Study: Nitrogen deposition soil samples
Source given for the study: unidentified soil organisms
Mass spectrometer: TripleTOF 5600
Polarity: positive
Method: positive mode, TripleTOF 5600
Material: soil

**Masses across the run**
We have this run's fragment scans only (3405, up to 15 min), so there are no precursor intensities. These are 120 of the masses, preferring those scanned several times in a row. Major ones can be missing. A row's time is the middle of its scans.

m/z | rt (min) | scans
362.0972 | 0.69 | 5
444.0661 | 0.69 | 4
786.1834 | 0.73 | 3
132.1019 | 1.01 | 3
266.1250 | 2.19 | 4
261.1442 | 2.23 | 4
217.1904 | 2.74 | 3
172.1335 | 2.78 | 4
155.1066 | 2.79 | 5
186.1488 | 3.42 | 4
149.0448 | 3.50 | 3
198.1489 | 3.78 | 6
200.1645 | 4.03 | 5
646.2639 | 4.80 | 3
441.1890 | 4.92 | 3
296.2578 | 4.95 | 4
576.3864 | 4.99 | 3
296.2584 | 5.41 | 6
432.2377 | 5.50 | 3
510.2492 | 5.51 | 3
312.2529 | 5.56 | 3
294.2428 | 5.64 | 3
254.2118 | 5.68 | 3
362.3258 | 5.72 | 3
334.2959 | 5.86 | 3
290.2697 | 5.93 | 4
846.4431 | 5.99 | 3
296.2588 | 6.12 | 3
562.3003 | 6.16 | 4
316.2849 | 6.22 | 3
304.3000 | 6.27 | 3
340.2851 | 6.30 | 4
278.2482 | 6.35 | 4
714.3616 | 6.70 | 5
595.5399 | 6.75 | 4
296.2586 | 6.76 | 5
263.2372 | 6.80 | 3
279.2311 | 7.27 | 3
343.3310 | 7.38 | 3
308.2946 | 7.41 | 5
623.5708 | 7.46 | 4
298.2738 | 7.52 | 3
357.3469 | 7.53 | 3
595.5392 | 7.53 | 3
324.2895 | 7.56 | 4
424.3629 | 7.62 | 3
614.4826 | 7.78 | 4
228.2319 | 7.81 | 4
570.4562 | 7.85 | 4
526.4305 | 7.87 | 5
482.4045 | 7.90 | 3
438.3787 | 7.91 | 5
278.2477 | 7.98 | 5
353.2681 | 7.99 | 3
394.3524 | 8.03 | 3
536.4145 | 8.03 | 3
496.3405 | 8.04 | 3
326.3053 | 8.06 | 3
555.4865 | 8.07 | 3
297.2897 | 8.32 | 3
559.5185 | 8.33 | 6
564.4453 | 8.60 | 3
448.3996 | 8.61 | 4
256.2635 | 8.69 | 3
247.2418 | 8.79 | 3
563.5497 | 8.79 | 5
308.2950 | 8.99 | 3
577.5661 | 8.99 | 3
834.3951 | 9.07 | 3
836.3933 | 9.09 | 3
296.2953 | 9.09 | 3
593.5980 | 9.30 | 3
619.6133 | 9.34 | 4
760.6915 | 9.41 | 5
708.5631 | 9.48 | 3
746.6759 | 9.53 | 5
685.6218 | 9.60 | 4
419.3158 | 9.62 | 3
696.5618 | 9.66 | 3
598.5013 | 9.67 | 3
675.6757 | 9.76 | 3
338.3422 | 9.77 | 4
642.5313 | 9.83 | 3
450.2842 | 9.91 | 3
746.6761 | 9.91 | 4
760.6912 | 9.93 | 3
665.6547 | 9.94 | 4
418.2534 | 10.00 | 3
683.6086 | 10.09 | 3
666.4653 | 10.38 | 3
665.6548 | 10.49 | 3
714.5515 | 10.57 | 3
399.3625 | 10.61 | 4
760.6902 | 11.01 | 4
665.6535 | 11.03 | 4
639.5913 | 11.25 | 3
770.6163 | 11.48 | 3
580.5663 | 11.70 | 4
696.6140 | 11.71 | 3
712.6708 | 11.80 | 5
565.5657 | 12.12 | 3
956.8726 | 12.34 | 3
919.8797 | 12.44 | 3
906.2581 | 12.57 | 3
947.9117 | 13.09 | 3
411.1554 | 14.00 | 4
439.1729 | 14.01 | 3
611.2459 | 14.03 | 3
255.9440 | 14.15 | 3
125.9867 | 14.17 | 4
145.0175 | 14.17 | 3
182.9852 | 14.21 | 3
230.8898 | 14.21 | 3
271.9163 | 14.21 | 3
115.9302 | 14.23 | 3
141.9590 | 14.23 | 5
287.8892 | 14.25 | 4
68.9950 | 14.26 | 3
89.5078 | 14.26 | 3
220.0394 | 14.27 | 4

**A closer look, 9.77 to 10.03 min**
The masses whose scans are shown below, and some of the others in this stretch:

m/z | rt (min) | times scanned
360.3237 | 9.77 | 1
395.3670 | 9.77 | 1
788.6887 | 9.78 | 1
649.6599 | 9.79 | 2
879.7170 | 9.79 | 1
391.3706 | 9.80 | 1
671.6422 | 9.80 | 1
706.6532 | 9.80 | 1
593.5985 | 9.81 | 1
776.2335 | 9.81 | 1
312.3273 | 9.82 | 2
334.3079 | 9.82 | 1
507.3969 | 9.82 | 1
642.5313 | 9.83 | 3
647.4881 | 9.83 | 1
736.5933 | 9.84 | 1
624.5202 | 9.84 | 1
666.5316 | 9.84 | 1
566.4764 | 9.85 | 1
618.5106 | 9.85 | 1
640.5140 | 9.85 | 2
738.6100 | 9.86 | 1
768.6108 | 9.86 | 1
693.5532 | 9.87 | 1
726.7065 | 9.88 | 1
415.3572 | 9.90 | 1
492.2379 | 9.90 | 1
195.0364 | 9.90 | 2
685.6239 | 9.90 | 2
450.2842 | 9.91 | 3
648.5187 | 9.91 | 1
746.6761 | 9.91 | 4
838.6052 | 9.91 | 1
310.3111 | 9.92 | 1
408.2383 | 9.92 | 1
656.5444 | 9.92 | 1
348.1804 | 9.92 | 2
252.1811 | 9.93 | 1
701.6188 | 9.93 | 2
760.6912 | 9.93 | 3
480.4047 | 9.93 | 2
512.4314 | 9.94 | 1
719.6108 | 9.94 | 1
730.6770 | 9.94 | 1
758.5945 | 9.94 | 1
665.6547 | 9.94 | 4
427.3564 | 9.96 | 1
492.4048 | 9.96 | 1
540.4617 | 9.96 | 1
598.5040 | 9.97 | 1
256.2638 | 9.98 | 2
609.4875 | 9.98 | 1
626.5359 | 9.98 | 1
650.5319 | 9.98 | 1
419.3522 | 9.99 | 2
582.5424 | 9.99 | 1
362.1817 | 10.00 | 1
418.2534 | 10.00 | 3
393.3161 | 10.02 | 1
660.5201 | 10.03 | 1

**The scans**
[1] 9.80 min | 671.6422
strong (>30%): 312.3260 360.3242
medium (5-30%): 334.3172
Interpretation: Ion formula probably C42H84N2NaO2+. (p = 0.65).
Peaks: 312.3260: C20H42NO+
Chance of each structure for C42H84N2O2 [M+Na]+: N-[1-(icosanoylamino)ethyl]icosanamide, CCCCCCCCCCCCCCCCCCCC(=O)NC(C)NC(=O)CCCCCCCCCCCCCCCCCCC: 46%; none of these: 54%

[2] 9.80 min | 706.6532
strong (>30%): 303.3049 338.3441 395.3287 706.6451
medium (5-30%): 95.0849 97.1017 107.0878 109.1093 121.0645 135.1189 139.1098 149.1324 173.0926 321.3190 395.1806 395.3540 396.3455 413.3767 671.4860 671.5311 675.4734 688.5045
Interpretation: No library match. Formula: undetermined. By mass alone: 149.1324 C11H17+, 97.1017 C7H13+.

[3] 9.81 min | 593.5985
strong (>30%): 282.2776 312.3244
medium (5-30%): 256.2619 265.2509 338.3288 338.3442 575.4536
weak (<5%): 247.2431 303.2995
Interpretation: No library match. Tentative formulas, best first: C38H77N2O2+ 0.56. If right, neutral C38H76N2O2, [M+H]+. Under C38H77N2O2+: assigned product ions: 338.3442 C22H44NO+, 312.3244 C20H42NO+, 303.2995 C17H39N2O2+, 282.2776 C18H36NO+, 265.2509 C18H33O+, 256.2619 C16H34NO+, 247.2431 C18H31+.

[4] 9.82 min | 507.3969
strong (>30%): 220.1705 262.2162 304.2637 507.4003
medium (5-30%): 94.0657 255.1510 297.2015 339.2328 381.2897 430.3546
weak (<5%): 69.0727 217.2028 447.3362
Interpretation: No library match. Tentative formulas, best first: C33H51N2O2+ 0.09. By mass alone: 94.0657 C6H8N+.

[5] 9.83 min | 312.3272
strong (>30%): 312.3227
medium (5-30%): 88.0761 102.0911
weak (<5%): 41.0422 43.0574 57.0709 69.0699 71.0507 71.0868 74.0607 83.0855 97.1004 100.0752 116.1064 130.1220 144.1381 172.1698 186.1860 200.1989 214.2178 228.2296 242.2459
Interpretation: The ion is C20H42NO+. (p = 1.00). Likely class: Fatty Acyls.
Peaks: 312.3227: precursor; 242.2459: C15H32NO+ (C5H10 lost); 214.2178: C13H28NO+ (C7H14 lost); 200.1989: C12H26NO+ (C8H16 lost); 186.1860: C11H24NO+ (C9H18 lost); 172.1698: C10H22NO+ (C10H20 lost); 144.1381: C8H18NO+ (C12H24 lost); 130.1220: C7H16NO+ (C13H26 lost); 116.1064: C6H14NO+ (C14H28 lost); 102.0911: C5H12NO+; 100.0752: C5H10NO+; 97.1004: C7H13+; 88.0761: C4H10NO+; 83.0855: C6H11+; 74.0607: C3H8NO+; 71.0868: C5H11+; 69.0699: C5H9+; 57.0709: C4H9+

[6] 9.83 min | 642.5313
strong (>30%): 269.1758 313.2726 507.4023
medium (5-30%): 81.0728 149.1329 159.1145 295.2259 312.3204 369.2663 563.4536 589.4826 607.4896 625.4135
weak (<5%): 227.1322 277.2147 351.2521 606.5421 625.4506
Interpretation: Ion formula probably C37H72NO7+. A better scan would help confirm this. (p = 0.69).
Peaks: 607.4896: C37H67O6+ (H2O + NH3 lost); 589.4826: C37H65O5+ (2 H2O + NH3 lost); 369.2663: C21H37O5+; 351.2521: C21H35O4+; 313.2726: C19H37O3+; 295.2259: C18H31O3+; 277.2147: C18H29O2+; 269.1758: C15H25O4+; 149.1329: C11H17+
Chance of each structure for C37H68O7 [M+NH4]+: Squamoxinone, CCCCCCCCCCCCC(O)C1CCC(C(O)CCCCCC(O)CCCCCCC2CC(CC(C)=O)C(=O)O2)O1: 6%; Annomontacin, CCCCCCCCCCCCC(O)C1CCC(C(O)CCCCCCC(O)CCCCCC(O)CC2=CC(C)OC2=O)O1: 4%; Rollinecin a, CCCCCCCCCCCCC(O)C1CCC(C(O)CCC(O)CCCCCCCCCC(O)CC2=CC(C)OC2=O)O1: 4%; none of these: 86%

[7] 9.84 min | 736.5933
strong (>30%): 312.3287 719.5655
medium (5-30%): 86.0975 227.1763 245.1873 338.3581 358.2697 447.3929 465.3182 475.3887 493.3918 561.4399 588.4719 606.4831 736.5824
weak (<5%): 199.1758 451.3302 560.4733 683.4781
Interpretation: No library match. Formula: undetermined. Neutral losses: NH3 to 719.5655. By mass alone: 86.0975 C5H12N+.

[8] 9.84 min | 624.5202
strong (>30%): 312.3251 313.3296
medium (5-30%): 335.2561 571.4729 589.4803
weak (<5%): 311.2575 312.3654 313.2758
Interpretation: The ion is C37H70NO6+. (p = 0.95).
Peaks: 589.4803: C37H65O5+ (H2O + NH3 lost); 571.4729: C37H63O4+ (2 H2O + NH3 lost); 335.2561: C21H35O3+; 312.3251: C20H42NO+; 311.2575: C19H35O3+

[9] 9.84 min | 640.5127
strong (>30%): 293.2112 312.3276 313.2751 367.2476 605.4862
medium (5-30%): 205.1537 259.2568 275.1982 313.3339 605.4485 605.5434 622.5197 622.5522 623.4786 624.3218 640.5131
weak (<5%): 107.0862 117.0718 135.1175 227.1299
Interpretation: Ion formula probably C37H70NO7+. A better scan would help confirm this. (p = 0.84).
Peaks: 640.5131: precursor; 367.2476: C21H35O5+; 313.2751: C19H37O3+; 312.3276: C20H42NO+; 293.2112: C18H29O3+; 275.1982: C18H27O2+; 135.1175: C10H15+; 107.0862: C8H11+

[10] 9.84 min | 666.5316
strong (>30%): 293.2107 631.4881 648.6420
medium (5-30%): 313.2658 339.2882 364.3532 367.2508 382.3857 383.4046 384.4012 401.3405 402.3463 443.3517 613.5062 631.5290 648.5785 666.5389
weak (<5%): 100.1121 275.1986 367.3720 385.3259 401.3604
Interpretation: Ion C39H72NO7+, likely [M+NH4]+ of C39H68O7; structure open. (p = 0.91). Likely class: Glycerolipids.
Peaks: 631.4881: C39H67O6+ (H2O + NH3 lost); 613.5062: C36H69O7+ (C3H3N lost); 401.3604: C24H49O4+; 401.3405: C27H45O2+; 367.2508: C21H35O5+; 339.2882: C21H39O3+; 293.2107: C18H29O3+; 275.1986: C18H27O2+

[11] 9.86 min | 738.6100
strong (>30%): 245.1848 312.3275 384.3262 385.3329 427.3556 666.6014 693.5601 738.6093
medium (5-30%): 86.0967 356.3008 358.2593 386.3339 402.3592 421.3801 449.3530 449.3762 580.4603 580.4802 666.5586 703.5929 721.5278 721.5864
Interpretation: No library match. Formula: undetermined. Neutral losses: NH3 to 721.5864. By mass alone: 86.0967 C5H12N+. Often a marker: 86.0967 (leucine or isoleucine immonium); isomers are possible.

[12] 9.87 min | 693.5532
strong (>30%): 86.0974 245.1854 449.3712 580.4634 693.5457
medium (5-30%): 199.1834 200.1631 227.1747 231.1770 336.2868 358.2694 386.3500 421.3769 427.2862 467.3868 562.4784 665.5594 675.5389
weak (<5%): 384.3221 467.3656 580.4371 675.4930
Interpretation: Ion formula probably C39H73N4O6+. (p = 0.68).
Peaks: 693.5457: precursor; 675.5389: C39H71N4O5+ (H2O lost); 665.5594: C38H73N4O5+ (CO lost); 580.4634: C33H62N3O5+ (C6H11NO lost); 580.4371: C32H58N3O6+ (C7H15N lost); 467.3868: C27H51N2O4+; 384.3221: C21H42N3O3+; 358.2694: C18H36N3O4+; 245.1854: C12H25N2O3+; 227.1747: C12H23N2O2+; 86.0974: C5H12N+

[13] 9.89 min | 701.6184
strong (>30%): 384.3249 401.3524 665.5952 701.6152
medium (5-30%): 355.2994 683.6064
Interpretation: Tentatively CCCCCCC(O)CCCCCCCCCCC(=O)NCc1cccc(CNC(=O)CCCCCCCCCCC(O)CCCCCC)c1 or a related isomer (C44H80N2O4, [M+H]+). (p = 0.55). Likely class: Fatty Acyls.
Peaks: 701.6152: precursor; 683.6064: C44H79N2O3+ (H2O lost); 665.5952: C44H77N2O2+ (2 H2O lost); 401.3524: C26H45N2O+; 384.3249: C26H42NO+; 355.2994: C25H39O+

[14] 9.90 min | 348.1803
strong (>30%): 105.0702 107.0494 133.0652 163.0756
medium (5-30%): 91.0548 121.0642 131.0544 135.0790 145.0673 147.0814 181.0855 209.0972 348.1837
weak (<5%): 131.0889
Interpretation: Ion C19H26NO5+, likely [M+NH4]+ of C19H22O5; structure open. (p = 0.74).
Peaks: 348.1837: precursor; 181.0855: C10H13O3+ (C9H13NO2 lost); 163.0756: C10H11O2+ (C9H15NO3 lost); 147.0814: C10H11O+; 135.0790: C9H11O+; 133.0652: C9H9O+; 121.0642: C8H9O+; 107.0494: C7H7O+; 105.0702: C8H9+; 91.0548: C7H7+
Chance of each structure for C19H22O5 [M+NH4]+: OCC(O)COc1ccc(Cc2ccc(OCC3CO3)cc2)cc1: 13%; OCC(O)COc1ccccc1Cc1ccccc1OCC1CO1: 6%; OCC(O)COc1ccccc1Cc1ccc(OCC2CO2)cc1: 5%; none of these: 76%

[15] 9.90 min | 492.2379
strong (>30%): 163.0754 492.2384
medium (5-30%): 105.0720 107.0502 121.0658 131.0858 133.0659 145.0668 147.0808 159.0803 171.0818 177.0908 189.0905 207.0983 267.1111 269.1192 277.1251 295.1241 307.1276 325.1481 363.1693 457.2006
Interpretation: The ion is C29H34NO6+. (p = 0.99).
Peaks: 492.2384: precursor; 457.2006: C29H29O5+ (H2O + NH3 lost); 189.0905: C12H13O2+; 177.0908: C11H13O2+; 171.0818: C12H11O+; 163.0754: C10H11O2+; 159.0803: C11H11O+; 147.0808: C10H11O+; 133.0659: C9H9O+; 131.0858: C10H11+; 121.0658: C8H9O+; 107.0502: C7H7O+

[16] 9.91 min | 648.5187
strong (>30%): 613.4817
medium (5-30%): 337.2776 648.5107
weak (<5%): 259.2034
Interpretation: Ion formula probably C39H70NO6+. (p = 0.89). Likely class: Glycerolipids. A better scan would help confirm this.
Peaks: 613.4817: C39H65O5+ (H2O + NH3 lost); 259.2034: C18H27O+

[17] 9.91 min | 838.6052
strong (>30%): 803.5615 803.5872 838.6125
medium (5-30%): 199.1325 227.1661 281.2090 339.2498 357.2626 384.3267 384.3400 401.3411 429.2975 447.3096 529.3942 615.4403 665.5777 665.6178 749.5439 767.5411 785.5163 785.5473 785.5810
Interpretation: Ion formula probably C47H84NO11+. A better scan would help confirm this. (p = 0.82).
Peaks: 838.6125: precursor; 803.5615: C47H79O10+ (H2O + NH3 lost); 785.5810: C44H81O11+ (C3H3N lost); 767.5411: C47H75O8+; 447.3096: C27H43O5+; 429.2975: C27H41O4+; 401.3411: C27H45O2+; 384.3267: C26H42NO+; 357.2626: C20H37O5+; 339.2498: C20H35O4+; 281.2090: C17H29O3+; 199.1325: C11H19O3+

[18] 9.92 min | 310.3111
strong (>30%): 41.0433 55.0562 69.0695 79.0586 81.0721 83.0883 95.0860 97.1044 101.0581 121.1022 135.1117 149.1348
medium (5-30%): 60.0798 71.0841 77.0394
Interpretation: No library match. Formula: undetermined. By mass alone: 95.0860 C7H11+, 77.0394 C6H5+, 71.0841 C5H11+, 69.0695 C5H9+, 60.0798 C3H10N+.

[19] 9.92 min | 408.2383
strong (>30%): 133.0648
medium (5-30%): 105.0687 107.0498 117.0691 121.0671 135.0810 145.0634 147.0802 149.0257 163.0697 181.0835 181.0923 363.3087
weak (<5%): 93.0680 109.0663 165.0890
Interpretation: Ion C22H34NO6+, likely [M+NH4]+ of C22H30O6; structure open. (p = 0.97).
Peaks: 147.0802: C10H11O+; 145.0634: C10H9O+; 135.0810: C9H11O+; 133.0648: C9H9O+; 117.0691: C9H9+; 107.0498: C7H7O+; 105.0687: C8H9+

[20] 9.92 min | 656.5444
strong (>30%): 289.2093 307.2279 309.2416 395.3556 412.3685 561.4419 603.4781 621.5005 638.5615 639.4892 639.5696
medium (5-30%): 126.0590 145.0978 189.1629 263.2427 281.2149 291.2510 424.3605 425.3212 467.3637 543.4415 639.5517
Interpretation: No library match. Formula: undetermined.

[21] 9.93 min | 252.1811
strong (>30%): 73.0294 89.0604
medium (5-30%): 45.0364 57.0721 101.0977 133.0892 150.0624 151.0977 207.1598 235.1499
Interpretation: [M+NH4]+ of C11H22O5; best candidate, uncertain: 2-[2-(2-butoxyethoxy)ethoxy]ethyl formate, CCCCOCCOCCOCCOC=O. (p = 0.60). Likely class: Carboxylic acids and derivatives.
Peaks: 207.1598: C10H23O4+ (CH3NO lost); 151.0977: C6H15O4+ (C5H11NO lost); 89.0604: C4H9O2+ (C7H17NO3 lost); 73.0294: C3H5O2+
Chance of each structure for C11H22O5 [M+NH4]+: 2-[2-(2-butoxyethoxy)ethoxy]ethyl formate, CCCCOCCOCCOCCOC=O: 60%; none of these: 40%

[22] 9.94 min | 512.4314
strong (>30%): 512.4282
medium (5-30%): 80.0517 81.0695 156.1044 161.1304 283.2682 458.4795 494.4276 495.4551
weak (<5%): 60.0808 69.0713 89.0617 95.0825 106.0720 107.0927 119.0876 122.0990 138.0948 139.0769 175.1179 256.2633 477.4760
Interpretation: Ion formula probably C30H58NO5+.

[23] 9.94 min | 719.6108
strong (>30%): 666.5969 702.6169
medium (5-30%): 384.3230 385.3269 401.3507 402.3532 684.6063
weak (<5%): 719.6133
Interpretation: Ion formula probably C42H84KN2O4+. Another ion of the same compound would help confirm this.

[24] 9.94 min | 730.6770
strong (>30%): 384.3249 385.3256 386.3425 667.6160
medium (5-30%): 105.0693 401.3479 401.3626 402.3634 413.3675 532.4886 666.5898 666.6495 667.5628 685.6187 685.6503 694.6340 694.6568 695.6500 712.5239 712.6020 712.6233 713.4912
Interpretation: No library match. Formula: undetermined. Neutral losses: 2 H2O to 694.6568, C2H7N to 685.6187.

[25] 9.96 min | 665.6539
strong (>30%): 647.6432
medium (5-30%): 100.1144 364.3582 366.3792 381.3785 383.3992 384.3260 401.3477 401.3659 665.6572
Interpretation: Ion C42H85N2O3+, likely [M+H]+ of C42H84N2O3; structure open. (p = 0.98). Likely class: Fatty Acyls.
Peaks: 665.6572: precursor; 647.6432: C42H83N2O2+ (H2O lost); 383.3992: C24H51N2O+; 364.3582: C24H46NO+
Chance of each structure for C42H84N2O3 [M+H]+: CCCCCCCCCCCCCCCCCC(=O)NCCCCCCNC(=O)CCCCCCCCCCC(O)CCCCCC (in silico): 16%; CCCCCCCCCCCCCCCCCC(=O)NCCCCCCNC(=O)CC(O)CCCCCCCCCCCCCCC (in silico): 4%; none of these: 80%

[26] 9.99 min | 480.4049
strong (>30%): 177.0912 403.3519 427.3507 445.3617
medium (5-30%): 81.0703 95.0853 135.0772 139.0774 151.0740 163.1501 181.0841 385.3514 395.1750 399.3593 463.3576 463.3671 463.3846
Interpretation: Ion formula probably C29H54NO4+.

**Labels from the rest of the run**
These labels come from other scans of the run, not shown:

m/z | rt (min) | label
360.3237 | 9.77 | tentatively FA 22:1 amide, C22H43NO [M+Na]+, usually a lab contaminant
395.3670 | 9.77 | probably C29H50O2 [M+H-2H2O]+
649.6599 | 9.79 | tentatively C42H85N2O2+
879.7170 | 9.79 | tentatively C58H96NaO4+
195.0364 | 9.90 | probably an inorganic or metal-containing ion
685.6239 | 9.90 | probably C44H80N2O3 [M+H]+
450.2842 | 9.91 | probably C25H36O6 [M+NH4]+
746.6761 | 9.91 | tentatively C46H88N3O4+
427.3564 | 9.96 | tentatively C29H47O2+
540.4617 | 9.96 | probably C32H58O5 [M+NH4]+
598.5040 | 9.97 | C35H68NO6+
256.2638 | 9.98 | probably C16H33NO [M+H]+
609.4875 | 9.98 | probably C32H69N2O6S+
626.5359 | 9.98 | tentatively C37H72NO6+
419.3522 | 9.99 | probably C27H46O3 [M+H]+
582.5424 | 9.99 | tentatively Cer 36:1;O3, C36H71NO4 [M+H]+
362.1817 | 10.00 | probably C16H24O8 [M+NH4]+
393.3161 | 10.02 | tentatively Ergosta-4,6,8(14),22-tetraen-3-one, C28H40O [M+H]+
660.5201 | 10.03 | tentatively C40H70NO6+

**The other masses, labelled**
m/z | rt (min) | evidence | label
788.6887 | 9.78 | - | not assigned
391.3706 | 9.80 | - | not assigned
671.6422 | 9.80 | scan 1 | tentatively C42H84N2NaO2+
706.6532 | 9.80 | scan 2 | not assigned
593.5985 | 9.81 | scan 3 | not assigned
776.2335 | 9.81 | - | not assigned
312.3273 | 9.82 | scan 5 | C20H42NO+
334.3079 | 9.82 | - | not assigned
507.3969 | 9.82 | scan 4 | not assigned
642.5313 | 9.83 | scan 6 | tentatively C37H72NO7+
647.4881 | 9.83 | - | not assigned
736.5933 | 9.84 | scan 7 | not assigned
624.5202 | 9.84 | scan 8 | C37H70NO6+
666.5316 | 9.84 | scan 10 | probably C39H68O7 [M+NH4]+
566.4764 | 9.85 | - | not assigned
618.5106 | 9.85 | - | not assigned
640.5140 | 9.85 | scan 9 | tentatively C37H70NO7+
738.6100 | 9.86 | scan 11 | not assigned
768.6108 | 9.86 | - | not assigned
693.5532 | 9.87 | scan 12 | tentatively C39H73N4O6+
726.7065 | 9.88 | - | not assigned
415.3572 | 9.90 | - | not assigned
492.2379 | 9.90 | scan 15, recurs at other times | C29H34NO6+ (perhaps background, or a peak's tail)
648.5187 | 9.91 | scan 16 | tentatively C39H70NO6+
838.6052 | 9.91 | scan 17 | tentatively C47H84NO11+
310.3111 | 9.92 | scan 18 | not assigned
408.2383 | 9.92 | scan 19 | probably C22H30O6 [M+NH4]+
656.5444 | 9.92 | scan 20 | not assigned
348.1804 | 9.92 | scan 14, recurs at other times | probably C19H22O5 [M+NH4]+ (perhaps background, or a peak's tail)
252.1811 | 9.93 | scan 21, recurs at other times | tentatively 2-[2-(2-butoxyethoxy)ethoxy]ethyl formate, C11H22O5 [M+NH4]+, usually a lab contaminant (perhaps background, or a peak's tail)
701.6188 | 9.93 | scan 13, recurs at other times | tentatively CCCCCCC(O)CCCCCCCCCCC(=O)NCc1cccc(CNC(=O)CCCCCCCCCCC(O)CCCCCC)c1 or an isomer, C44H80N2O4 [M+H]+, usually a lab contaminant (perhaps background, or a peak's tail)
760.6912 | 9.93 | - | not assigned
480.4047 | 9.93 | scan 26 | tentatively C29H54NO4+
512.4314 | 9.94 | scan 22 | tentatively C30H58NO5+
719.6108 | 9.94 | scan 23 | tentatively C42H84KN2O4+
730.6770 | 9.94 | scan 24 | not assigned
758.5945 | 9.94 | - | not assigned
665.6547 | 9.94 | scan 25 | probably C42H84N2O3 [M+H]+
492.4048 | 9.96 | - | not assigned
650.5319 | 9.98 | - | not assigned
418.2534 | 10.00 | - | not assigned